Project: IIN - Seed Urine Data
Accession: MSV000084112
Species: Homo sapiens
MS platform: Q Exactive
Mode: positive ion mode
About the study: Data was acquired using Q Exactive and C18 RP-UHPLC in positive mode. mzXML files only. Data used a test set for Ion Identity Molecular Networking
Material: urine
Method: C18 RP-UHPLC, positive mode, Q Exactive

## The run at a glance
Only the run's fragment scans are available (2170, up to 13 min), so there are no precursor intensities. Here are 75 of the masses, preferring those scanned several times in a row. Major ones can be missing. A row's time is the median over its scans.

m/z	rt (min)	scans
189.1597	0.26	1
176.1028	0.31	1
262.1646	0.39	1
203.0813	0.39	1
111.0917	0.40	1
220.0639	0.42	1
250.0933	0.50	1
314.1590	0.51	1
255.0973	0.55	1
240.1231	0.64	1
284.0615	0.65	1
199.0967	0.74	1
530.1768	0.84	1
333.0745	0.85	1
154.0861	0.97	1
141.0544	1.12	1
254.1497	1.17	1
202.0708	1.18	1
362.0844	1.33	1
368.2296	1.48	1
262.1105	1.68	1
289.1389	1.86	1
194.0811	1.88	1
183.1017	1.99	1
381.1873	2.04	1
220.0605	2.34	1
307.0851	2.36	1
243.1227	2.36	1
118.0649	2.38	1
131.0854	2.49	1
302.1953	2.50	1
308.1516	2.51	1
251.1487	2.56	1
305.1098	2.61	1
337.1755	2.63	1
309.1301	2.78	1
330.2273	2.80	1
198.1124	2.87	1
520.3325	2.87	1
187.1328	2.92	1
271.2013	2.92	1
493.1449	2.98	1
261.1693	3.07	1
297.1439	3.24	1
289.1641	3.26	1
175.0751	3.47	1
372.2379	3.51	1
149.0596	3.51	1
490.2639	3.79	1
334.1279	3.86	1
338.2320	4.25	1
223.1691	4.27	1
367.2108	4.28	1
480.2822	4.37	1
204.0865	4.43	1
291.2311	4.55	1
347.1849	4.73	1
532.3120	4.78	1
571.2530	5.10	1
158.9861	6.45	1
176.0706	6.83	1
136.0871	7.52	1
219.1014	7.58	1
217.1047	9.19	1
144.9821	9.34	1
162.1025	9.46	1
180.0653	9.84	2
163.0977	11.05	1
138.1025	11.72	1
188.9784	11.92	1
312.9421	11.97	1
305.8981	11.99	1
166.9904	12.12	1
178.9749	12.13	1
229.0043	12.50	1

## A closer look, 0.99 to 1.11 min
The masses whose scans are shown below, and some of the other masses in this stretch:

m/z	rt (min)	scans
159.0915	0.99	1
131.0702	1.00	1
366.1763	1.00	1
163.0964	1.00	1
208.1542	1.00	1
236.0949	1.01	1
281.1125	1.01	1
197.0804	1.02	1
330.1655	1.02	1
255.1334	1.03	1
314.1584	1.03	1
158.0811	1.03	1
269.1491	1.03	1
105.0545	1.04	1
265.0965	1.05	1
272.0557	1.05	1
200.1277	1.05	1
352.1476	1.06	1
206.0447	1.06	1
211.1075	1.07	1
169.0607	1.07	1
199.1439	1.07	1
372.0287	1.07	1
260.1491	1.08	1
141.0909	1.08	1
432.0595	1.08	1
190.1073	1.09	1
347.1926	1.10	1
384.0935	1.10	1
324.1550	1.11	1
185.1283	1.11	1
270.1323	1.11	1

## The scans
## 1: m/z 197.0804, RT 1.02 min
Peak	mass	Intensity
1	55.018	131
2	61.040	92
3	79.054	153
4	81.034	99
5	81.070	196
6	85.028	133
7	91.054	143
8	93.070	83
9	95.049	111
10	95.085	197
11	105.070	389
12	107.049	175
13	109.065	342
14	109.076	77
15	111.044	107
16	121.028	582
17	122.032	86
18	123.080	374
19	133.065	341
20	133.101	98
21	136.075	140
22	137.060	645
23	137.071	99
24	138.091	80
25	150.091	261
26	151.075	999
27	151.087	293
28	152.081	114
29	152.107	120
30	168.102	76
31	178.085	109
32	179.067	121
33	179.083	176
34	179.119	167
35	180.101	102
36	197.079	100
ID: Assigned ions: 151.075 C9H11O2+, 137.060 C8H9O2+. Ion C10H13O4+, likely [M+H]+ of C10H12O4; structure open. Estimated probability 0.96.

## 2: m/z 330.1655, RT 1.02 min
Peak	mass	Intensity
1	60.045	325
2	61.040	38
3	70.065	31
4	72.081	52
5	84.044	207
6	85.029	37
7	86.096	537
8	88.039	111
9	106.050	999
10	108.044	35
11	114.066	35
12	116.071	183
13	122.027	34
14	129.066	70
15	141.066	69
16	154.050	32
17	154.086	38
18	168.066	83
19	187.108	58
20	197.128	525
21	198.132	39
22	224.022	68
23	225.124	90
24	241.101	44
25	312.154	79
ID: Assigned ions: 197.128 C10H17N2O2+, 116.071 C5H10NO2+, 106.050 C3H8NO3+, 86.096 C5H12N+, 84.044 C4H6NO+, 60.045 C2H6NO+. Composition C14H24N3O6+; not identified further. Estimated probability 0.97.

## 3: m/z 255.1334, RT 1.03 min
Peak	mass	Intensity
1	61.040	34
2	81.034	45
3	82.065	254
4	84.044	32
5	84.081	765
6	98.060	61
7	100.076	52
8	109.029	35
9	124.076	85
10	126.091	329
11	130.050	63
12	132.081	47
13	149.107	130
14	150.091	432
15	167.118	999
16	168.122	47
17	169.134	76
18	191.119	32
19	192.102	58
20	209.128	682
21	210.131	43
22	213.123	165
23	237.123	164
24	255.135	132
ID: Fragment formulas: 209.128 C11H17N2O2+, 167.118 C9H15N2O+, 150.091 C9H12NO+, 126.091 C7H12NO+, 84.081 C5H10N+, 82.065 C5H8N+. Ion C12H19N2O4+, likely [M+H]+ of C12H18N2O4; structure open. Estimated probability 0.87.
Candidates for C12H18N2O4 [M+H]+, with the chance of each: 2-acetamido-6-(5-oxo-2H-pyrrol-1-yl)hexanoic acid, CC(=O)NC(CCCCN1CC=CC1=O)C(=O)O, p=0.31; CC#CC(=O)NCCCCC(NC(C)=O)C(=O)O (in silico), p=0.03; not listed, p=0.66

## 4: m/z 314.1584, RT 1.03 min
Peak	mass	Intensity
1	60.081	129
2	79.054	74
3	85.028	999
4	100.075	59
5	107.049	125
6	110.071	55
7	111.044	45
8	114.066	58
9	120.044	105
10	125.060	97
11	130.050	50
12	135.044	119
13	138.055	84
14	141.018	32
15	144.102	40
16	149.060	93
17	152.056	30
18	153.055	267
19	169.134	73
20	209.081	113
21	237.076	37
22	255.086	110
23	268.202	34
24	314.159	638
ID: Peaks explained: 153.055 C8H9O3+, 85.028 C4H5O2+, 60.081 C3H10N+. Ion C15H24NO6+, likely [M+H]+ of C15H23NO6; structure open. Estimated probability 0.90.

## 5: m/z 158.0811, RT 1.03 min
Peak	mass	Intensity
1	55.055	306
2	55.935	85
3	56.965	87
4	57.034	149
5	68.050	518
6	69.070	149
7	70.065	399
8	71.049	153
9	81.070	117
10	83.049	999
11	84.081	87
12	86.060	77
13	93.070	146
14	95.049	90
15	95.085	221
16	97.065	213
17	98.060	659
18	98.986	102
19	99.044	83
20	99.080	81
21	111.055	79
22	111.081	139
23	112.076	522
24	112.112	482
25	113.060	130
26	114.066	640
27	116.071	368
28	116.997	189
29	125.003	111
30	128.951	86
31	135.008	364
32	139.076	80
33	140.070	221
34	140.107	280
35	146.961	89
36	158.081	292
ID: Peaks explained: 116.071 C5H10NO2+, 112.076 C6H10NO+, 98.060 C5H8NO+, 83.049 C5H7O+, 70.065 C4H8N+, 68.050 C4H6N+. Ion C7H12NO3+, likely [M+H]+ of C7H11NO3; structure open. Estimated probability 0.85.

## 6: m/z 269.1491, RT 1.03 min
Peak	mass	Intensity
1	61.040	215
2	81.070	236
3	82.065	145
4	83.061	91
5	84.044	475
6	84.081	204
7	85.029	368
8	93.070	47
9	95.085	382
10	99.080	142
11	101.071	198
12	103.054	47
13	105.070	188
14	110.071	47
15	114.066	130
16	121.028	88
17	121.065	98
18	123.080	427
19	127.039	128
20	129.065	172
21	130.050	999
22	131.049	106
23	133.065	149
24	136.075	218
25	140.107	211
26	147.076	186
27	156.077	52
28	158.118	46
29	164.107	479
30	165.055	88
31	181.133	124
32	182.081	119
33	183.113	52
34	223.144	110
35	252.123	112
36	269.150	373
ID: Assigned product ions: 164.107 C10H14NO+, 130.050 C5H8NO3+. Ion C13H21N2O4+, likely [M+H]+ of C13H20N2O4; structure open. Estimated probability 0.79.

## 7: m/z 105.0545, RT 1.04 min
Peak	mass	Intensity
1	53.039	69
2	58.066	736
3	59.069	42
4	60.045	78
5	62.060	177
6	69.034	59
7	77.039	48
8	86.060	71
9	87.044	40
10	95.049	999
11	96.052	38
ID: Ion C4H9O3+, likely [M+H]+ of C4H8O3; structure open. Much of the strong signal is not assigned to this ion.

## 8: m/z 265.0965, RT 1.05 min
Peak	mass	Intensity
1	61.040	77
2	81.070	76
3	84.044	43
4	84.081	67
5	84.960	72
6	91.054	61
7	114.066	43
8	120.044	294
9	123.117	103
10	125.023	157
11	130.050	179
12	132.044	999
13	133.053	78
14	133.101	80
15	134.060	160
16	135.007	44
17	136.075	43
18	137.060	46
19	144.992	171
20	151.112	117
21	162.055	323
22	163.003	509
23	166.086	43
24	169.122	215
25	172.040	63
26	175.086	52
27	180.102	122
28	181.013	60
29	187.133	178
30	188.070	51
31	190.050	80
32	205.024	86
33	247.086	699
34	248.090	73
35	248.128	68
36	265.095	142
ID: Ion C16H13N2O2+, likely [M+H]+ of C16H12N2O2; structure open. Estimated probability 0.79.
Candidates for C16H12N2O2 [M+H]+, with the chance of each: 2-(3-oxo-1,2-dihydroindol-2-yl)-1,2-dihydroindol-3-one, O=C1c2ccccc2NC1C1Nc2ccccc2C1=O, p=0.29; 3-(2-oxo-1,3-dihydroindol-3-yl)-1,3-dihydroindol-2-one, O=C1Nc2ccccc2C1C1C(=O)Nc2ccccc21, p=0.05; 1-(3-oxo-1,2-dihydroindol-2-yl)-2H-indol-3-one, O=C1CN(C2Nc3ccccc3C2=O)c2ccccc21, p=0.04; not listed, p=0.62

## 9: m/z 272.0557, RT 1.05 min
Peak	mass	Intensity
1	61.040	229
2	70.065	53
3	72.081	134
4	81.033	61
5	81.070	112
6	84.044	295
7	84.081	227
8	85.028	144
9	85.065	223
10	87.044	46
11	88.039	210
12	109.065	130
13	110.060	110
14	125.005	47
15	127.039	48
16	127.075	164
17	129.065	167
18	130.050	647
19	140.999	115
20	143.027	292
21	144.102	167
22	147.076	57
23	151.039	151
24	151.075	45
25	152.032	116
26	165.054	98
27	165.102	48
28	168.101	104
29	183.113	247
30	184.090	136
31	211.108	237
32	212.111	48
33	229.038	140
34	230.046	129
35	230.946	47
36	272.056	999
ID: Ion C9H15NNaO5S+, likely [M+Na]+ of C9H15NO5S; structure open. This scan alone may not settle the call. Estimated probability 0.75.

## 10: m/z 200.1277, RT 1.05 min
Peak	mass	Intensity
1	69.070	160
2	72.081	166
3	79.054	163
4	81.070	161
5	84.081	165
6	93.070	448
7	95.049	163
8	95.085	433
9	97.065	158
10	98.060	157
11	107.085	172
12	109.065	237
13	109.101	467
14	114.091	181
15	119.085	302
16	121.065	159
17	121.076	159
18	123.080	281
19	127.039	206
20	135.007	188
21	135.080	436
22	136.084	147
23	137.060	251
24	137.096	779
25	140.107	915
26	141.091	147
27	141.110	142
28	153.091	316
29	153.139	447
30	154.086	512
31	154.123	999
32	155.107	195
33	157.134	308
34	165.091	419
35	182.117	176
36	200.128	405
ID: Composition C10H18NO3+; not identified further. Estimated probability 1.00.

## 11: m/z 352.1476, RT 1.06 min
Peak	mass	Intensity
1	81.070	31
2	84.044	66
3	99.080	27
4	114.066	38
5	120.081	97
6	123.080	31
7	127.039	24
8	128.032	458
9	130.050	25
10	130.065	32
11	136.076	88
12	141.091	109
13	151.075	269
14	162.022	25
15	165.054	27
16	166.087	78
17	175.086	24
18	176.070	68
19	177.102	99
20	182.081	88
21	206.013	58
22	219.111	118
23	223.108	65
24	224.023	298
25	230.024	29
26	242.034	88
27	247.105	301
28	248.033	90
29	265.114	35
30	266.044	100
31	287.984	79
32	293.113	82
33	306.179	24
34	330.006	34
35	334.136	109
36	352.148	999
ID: Ion C14H23N3NaO6+, likely [M+Na]+ of C14H23N3O6; structure open. Estimated probability 0.91.

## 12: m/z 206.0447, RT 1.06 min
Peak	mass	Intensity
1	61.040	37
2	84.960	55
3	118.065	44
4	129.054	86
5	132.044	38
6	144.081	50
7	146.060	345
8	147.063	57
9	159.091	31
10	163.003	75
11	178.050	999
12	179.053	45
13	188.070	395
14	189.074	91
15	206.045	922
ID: [M+H]+ of C10H7NO4, probably xanthurenic acid, O=C(O)c1cc(O)c2cccc(O)c2n1. Estimated probability 0.74. Class: Quinolines and derivatives.
Candidates for C10H7NO4 [M+H]+, with the chance of each: xanthurenic acid, O=C(O)c1cc(O)c2cccc(O)c2n1, p=0.74; not listed, p=0.26

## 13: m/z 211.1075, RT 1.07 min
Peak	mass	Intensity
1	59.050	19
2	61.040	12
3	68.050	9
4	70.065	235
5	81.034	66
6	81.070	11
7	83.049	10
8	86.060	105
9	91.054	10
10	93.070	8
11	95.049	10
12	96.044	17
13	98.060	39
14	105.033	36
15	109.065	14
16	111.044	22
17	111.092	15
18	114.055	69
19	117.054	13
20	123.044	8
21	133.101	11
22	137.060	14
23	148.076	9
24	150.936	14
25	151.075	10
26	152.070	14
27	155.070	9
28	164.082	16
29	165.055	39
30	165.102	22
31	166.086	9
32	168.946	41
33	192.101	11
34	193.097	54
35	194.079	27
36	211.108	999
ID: Composition C10H15N2O3+; not identified further. Estimated probability 0.99.

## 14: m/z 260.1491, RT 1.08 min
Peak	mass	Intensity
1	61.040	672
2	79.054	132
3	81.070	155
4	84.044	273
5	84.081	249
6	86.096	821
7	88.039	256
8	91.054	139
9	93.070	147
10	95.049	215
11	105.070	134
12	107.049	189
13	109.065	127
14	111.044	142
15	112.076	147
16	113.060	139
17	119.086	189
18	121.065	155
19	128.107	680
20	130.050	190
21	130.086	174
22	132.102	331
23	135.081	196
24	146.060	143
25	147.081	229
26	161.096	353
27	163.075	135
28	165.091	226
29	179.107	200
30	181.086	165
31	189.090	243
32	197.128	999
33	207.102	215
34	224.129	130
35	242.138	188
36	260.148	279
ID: Assigned ions: 128.107 C7H14NO+, 86.096 C5H12N+. Ion C12H22NO5+, likely [M+H]+ of C12H21NO5; structure open. Estimated probability 0.75.

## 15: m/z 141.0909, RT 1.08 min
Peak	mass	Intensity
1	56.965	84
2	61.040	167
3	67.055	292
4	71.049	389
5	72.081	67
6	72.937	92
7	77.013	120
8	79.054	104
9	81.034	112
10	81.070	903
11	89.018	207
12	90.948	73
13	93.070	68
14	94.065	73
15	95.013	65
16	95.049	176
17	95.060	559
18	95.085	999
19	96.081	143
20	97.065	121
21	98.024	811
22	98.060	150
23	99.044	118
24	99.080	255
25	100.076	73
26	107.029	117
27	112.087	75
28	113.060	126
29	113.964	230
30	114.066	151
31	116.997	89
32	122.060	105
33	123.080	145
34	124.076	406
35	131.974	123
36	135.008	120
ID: Ion C8H13O2+, likely [M+H]+ of C8H12O2; structure open. Estimated probability 0.85.

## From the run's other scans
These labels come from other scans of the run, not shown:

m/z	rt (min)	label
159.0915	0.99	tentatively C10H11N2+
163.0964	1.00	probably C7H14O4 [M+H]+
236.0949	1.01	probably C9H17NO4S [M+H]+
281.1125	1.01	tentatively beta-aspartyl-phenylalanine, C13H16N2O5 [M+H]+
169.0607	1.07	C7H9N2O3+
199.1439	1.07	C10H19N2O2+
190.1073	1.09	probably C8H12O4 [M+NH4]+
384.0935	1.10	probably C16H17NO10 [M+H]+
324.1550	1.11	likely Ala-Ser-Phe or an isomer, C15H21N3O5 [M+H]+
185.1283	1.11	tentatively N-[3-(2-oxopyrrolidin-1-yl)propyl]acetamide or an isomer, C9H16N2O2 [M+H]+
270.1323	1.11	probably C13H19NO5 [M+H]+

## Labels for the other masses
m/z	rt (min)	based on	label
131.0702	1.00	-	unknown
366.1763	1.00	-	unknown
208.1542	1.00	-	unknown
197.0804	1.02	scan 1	probably C10H12O4 [M+H]+
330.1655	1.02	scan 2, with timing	probably [M+H]+ of the molecule that gives 352.1476 (C14H23N3O6)
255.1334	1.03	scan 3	probably C12H18N2O4 [M+H]+
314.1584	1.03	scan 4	probably C15H23NO6 [M+H]+
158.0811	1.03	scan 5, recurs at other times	probably C7H11NO3 [M+H]+ (perhaps background, or a peak's tail)
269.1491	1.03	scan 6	probably C13H20N2O4 [M+H]+
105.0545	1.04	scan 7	probably C4H8O3 [M+H]+ (the spectrum may be mixed)
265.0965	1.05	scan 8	probably C16H12N2O2 [M+H]+
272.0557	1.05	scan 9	probably C9H15NO5S [M+Na]+
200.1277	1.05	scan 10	C10H18NO3+
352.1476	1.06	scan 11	probably C14H23N3O6 [M+Na]+
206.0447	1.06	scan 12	likely xanthurenic acid, C10H7NO4 [M+H]+
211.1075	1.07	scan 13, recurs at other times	C10H15N2O3+ (perhaps background, or a peak's tail)
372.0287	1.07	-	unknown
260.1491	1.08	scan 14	probably C12H21NO5 [M+H]+
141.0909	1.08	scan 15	probably C8H12O2 [M+H]+
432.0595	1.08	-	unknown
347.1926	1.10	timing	probably [M+NH4]+ of the molecule that gives 352.1476 (C14H23N3O6)

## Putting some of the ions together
- At 1.06 min, 3 masses probably come from one molecule, C14H23N3O6: 352.1476 [M+Na]+, 330.1655 [M+H]+ and 347.1926 [M+NH4]+.